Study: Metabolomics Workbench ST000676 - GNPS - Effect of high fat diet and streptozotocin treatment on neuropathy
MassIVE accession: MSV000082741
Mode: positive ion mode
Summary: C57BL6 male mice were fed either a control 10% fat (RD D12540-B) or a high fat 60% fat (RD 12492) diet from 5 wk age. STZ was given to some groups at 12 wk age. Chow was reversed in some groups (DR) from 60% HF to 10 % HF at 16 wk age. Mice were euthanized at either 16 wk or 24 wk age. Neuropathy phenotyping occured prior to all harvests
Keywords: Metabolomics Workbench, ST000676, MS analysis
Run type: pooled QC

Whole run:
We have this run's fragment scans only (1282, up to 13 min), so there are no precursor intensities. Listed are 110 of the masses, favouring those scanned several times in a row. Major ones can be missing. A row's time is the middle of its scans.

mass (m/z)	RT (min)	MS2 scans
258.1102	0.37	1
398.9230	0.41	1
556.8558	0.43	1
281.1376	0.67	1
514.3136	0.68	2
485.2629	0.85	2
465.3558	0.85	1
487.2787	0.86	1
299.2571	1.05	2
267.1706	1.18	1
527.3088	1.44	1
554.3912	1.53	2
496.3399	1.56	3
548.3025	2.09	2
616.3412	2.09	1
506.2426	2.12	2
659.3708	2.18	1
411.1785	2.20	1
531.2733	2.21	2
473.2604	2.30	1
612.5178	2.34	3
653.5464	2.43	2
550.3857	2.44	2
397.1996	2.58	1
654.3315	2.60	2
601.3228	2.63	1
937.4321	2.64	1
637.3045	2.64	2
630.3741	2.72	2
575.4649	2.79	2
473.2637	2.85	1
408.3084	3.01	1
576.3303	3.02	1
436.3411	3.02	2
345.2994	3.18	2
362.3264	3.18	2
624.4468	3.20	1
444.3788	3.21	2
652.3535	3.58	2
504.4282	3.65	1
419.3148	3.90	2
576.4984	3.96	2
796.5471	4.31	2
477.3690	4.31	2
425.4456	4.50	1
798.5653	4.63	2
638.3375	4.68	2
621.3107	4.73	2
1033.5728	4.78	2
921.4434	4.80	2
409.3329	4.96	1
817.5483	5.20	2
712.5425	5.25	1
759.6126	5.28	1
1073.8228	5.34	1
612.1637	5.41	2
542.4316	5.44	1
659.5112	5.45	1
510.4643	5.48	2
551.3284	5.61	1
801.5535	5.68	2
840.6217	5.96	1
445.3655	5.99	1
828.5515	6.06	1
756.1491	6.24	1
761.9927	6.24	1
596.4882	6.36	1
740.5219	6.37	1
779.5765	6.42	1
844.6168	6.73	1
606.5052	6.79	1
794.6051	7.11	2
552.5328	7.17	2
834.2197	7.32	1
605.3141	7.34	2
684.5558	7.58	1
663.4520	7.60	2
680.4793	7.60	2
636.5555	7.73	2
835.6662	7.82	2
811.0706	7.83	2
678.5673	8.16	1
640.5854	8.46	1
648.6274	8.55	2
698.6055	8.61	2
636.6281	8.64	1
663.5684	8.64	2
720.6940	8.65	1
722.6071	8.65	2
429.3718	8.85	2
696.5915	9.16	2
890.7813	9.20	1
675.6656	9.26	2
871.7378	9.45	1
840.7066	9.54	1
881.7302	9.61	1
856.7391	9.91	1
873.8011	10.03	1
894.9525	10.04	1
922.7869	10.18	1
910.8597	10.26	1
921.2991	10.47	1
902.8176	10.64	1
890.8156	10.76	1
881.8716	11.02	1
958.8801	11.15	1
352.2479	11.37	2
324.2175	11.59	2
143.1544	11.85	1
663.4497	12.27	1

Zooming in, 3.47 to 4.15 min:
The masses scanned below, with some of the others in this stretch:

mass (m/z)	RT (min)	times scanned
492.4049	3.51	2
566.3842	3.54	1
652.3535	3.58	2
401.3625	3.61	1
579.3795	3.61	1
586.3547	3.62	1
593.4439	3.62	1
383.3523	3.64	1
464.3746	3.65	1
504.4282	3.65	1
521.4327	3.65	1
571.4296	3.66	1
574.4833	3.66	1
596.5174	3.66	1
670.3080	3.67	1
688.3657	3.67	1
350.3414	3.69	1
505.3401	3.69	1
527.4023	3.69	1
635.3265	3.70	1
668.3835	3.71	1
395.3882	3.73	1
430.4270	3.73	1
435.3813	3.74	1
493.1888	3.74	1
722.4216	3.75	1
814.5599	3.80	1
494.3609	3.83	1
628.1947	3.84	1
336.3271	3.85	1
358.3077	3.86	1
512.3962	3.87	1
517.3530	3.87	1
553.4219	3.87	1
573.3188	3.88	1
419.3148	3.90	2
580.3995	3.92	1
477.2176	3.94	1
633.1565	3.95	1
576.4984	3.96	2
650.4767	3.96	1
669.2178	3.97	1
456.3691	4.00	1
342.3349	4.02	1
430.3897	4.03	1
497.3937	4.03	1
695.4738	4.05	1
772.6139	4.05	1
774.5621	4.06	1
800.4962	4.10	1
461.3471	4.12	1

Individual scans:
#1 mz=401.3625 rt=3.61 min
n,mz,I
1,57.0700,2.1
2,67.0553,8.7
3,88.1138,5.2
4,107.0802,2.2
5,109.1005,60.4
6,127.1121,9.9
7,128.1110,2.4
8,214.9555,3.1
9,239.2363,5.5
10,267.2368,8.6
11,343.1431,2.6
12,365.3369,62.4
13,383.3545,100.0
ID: Best ion formula, uncertain: C24H49O4+. This ion alone may not settle the call.

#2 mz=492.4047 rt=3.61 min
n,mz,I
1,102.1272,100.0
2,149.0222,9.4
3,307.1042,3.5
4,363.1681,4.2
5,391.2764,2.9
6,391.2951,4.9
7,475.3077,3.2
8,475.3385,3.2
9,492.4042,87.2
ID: Best ion formula, uncertain: C30H54NO4+. A better scan would help confirm this.
Assigned peaks: 102.1272 = C6H16N+; 149.0222 = C8H5O3+; 492.4042 = C30H54NO4+ precursor

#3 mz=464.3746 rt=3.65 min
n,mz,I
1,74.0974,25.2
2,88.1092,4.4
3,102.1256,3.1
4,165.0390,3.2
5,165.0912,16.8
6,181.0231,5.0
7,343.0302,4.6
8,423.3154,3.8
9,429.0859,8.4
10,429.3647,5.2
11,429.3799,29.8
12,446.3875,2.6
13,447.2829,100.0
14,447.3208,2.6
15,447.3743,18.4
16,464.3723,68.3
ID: Best ion formula, uncertain: C28H50NO4+. A better scan would help confirm this.

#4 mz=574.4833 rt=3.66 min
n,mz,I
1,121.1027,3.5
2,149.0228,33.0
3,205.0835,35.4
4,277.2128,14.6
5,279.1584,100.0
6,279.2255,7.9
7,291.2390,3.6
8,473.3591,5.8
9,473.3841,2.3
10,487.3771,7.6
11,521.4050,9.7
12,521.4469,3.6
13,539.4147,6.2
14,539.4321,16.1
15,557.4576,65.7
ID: Best ion formula, uncertain: C36H64NO4+.
Assigned peaks: 149.0228 = C8H5O3+; 279.1584 = C16H23O4+; 487.3771 = C31H51O4+ loss of C5H13N; 557.4576 = C36H61O4+ loss of NH3

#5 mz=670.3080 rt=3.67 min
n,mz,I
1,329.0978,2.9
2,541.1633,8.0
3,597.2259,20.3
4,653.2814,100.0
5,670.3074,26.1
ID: Mass differences fit NH3 to 653.2814. Formula candidates: C38H44N3O8+, score 0.08.

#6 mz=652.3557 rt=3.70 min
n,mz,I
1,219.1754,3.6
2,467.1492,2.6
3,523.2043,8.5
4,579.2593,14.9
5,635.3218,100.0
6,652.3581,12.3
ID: Best ion formula, uncertain: C34H56NO7P2+.
Assigned peaks: 635.3218 = C34H53O7P2+ loss of NH3; 652.3581 = C34H56NO7P2+ precursor

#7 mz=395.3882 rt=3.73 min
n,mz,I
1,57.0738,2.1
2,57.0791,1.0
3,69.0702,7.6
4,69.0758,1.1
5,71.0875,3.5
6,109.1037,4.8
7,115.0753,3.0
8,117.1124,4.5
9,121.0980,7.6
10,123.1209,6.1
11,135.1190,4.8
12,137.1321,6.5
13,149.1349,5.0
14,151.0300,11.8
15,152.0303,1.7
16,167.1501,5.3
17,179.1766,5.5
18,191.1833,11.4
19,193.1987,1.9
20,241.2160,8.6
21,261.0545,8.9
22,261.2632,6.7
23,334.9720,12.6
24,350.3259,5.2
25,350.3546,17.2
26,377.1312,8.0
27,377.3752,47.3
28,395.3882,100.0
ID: Likely formula C26H50O2 ([M+H]+, ion C26H51O2+).

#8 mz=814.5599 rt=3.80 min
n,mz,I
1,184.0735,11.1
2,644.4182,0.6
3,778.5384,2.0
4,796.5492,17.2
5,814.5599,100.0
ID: Best ion formula, uncertain: C44H81NO10P+. Likely class: Glycerophospholipids.
Assigned peaks: 184.0735 = C5H15NO4P+; 778.5384 = C44H77NO8P+ loss of 2 H2O; 796.5492 = C44H79NO9P+ loss of H2O; 814.5599 = C44H81NO10P+ precursor

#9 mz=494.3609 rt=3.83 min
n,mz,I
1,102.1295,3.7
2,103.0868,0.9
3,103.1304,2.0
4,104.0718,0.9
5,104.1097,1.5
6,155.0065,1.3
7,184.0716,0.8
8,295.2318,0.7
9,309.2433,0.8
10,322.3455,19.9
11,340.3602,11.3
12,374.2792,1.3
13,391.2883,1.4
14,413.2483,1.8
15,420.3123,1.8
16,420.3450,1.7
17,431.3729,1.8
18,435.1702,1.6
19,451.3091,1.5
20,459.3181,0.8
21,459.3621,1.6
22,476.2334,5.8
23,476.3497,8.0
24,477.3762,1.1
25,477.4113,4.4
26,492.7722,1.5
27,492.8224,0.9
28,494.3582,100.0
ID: Probably LPE O-20:1, C25H52NO6P, as [M+H]+. A better scan would help confirm this.
Assigned peaks: 322.3455 = C22H44N+ loss of C3H9O6P; 476.3497 = C25H51NO5P+ loss of H2O; 494.3582 = C25H53NO6P+ precursor

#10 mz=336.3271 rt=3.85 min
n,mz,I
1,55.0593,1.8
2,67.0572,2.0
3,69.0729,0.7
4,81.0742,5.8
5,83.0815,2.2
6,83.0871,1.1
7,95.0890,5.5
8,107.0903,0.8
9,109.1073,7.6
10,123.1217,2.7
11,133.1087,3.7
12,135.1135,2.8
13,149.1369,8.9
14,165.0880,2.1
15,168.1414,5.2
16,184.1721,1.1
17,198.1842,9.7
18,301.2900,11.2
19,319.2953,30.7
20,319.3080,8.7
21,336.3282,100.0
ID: Composition C22H42NO+; not identified further. A better scan would help confirm this.

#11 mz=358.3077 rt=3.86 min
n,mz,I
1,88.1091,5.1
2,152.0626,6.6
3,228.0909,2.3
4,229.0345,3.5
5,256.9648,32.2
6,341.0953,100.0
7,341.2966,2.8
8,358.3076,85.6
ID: Composition C22H41NNaO+; not identified further. This ion alone may not settle the call.

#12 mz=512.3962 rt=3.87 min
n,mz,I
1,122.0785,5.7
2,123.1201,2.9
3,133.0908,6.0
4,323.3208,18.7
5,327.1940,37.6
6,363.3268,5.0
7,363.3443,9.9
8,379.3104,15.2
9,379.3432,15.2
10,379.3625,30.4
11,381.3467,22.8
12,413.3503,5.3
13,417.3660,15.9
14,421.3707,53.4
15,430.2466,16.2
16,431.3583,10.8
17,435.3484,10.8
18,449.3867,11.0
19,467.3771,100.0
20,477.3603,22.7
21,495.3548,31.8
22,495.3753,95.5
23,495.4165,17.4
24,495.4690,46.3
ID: Best ion formula, uncertain: C29H54NO6+. A better scan would help confirm this.

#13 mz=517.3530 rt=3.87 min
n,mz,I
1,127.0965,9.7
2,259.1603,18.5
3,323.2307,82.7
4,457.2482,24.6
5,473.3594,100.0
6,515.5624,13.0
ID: Best ion formula, uncertain: C29H50NaO6+. This ion alone may not settle the call.

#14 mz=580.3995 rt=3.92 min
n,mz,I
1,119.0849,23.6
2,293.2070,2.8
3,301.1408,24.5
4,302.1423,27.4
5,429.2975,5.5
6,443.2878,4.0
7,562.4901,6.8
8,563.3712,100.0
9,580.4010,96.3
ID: Mass differences fit NH3 to 563.3712. Small ions: 119.0849 C9H11+.

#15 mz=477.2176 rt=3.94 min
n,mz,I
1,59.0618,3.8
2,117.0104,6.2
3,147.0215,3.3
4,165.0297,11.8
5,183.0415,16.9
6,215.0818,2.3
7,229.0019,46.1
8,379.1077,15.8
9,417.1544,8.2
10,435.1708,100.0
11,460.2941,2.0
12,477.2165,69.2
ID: Best ion formula, uncertain: C22H39O7P2+. Likely class: Benzene and substituted derivatives.
Assigned peaks: 229.0019 = C5H11O6P2+; 379.1077 = C15H25O7P2+ loss of C7H14; 435.1708 = C19H33O7P2+ loss of C3H6; 477.2165 = C22H39O7P2+ precursor

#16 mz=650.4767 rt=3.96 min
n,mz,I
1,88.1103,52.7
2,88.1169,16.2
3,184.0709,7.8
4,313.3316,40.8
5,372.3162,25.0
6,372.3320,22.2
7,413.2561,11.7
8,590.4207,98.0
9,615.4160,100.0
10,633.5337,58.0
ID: Best ion formula, uncertain: C34H69NO8P+.

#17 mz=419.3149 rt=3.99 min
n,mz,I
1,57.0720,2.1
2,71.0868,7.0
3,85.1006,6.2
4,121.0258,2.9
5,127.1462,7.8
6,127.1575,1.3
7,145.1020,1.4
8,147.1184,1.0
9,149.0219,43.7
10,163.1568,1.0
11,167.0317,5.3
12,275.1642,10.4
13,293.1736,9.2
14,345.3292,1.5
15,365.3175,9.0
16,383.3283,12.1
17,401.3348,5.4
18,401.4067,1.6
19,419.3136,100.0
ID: Composition C26H43O4+; not identified further. A better scan would help confirm this.

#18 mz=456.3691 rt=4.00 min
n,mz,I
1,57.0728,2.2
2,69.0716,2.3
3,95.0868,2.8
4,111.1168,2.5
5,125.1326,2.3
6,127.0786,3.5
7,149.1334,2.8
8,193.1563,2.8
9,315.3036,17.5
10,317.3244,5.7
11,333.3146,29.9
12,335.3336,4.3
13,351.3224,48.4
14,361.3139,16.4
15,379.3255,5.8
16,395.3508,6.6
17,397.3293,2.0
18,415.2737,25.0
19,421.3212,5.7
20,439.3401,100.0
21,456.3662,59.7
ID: Likely formula C26H46O5 ([M+NH4]+, ion C26H50NO5+). A better scan would help confirm this.
Assigned peaks: 315.3036 = C23H39+; 333.3146 = C23H41O+ loss of C3H9NO4; 395.3508 = C25H47O3+ loss of CH3NO2; 439.3401 = C26H47O5+ loss of NH3; 456.3662 = C26H50NO5+ precursor
Chance of each structure for C26H46O5 [M+NH4]+: CCCCCCCCCCCCCCCCCC=C1CC(CO)(COC(C)=O)OC1=O (0.19); not listed (0.81)

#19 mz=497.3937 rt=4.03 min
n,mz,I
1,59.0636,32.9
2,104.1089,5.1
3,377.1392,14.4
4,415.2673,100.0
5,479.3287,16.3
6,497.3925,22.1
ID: Best ion formula, uncertain: C28H53N2O5+. This ion alone may not settle the call.

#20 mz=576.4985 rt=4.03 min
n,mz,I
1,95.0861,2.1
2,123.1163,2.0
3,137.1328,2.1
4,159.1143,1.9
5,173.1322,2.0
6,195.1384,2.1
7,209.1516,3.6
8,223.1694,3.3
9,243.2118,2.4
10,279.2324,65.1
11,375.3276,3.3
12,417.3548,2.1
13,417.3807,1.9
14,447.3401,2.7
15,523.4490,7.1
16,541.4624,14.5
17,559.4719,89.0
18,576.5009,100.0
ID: Likely formula C36H62O4 ([M+NH4]+, ion C36H66NO4+). Likely class: Fatty Acyls.
Assigned peaks: 279.2324 = C18H31O2+; 523.4490 = C36H59O2+ loss of 2 H2O + NH3; 541.4624 = C36H61O3+ loss of H2O + NH3; 559.4719 = C36H63O4+ loss of NH3; 576.5009 = C36H66NO4+ precursor

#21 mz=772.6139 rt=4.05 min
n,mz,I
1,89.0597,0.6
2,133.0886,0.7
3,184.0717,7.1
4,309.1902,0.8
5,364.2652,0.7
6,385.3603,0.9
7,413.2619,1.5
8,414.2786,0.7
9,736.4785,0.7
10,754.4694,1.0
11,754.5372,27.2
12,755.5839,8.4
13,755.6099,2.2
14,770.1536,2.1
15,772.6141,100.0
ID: Best ion formula, uncertain: C40H86NO12+. A better scan would help confirm this.

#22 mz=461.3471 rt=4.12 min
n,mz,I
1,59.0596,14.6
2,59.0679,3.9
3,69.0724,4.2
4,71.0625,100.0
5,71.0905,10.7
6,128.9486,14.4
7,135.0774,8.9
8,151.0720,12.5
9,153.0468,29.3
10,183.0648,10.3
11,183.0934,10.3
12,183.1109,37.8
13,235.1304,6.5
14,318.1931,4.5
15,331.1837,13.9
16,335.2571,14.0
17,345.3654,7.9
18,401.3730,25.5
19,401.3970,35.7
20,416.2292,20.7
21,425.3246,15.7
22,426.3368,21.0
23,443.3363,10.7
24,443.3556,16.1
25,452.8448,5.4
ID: Mass differences fit H2O to 443.3363, 2 H2O to 425.3246. Small ions: 59.0596 C2H7N2+.

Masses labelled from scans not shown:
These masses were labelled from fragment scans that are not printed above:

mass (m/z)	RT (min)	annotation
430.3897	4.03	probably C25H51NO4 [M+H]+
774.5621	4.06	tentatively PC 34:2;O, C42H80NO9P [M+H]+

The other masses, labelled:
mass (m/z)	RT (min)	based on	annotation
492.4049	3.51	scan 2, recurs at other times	tentatively C30H54NO4+ (perhaps background, or a peak's tail)
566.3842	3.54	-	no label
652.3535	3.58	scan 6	tentatively C34H56NO7P2+
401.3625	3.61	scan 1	tentatively C24H49O4+
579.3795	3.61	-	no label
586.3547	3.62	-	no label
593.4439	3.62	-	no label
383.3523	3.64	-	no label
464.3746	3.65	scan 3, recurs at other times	tentatively C28H50NO4+ (perhaps background, or a peak's tail)
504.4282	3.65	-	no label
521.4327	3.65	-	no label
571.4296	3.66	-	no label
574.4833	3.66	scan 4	tentatively C36H64NO4+
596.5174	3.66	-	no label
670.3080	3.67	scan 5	no label
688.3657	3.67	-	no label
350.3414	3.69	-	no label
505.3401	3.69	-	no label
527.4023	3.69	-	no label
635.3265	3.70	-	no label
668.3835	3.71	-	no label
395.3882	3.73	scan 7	probably C26H50O2 [M+H]+
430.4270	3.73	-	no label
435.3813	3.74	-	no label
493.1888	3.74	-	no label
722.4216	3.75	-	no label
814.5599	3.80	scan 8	tentatively C44H81NO10P+
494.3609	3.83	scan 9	likely LPE O-20:1, C25H52NO6P [M+H]+
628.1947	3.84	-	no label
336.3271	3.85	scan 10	probably C22H42NO+
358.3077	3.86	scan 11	probably C22H41NNaO+
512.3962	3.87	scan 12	tentatively C29H54NO6+
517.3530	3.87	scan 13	tentatively C29H50NaO6+
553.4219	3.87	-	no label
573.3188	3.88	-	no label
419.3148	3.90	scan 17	probably C26H43O4+
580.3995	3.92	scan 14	no label
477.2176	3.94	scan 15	tentatively C22H39O7P2+
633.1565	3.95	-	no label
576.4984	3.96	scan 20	probably C36H62O4 [M+NH4]+
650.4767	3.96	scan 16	tentatively C34H69NO8P+
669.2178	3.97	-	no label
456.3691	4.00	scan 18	probably C26H46O5 [M+NH4]+
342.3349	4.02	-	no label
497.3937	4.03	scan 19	tentatively C28H53N2O5+
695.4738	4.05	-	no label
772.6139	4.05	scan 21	tentatively C40H86NO12+
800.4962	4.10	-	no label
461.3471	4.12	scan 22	no label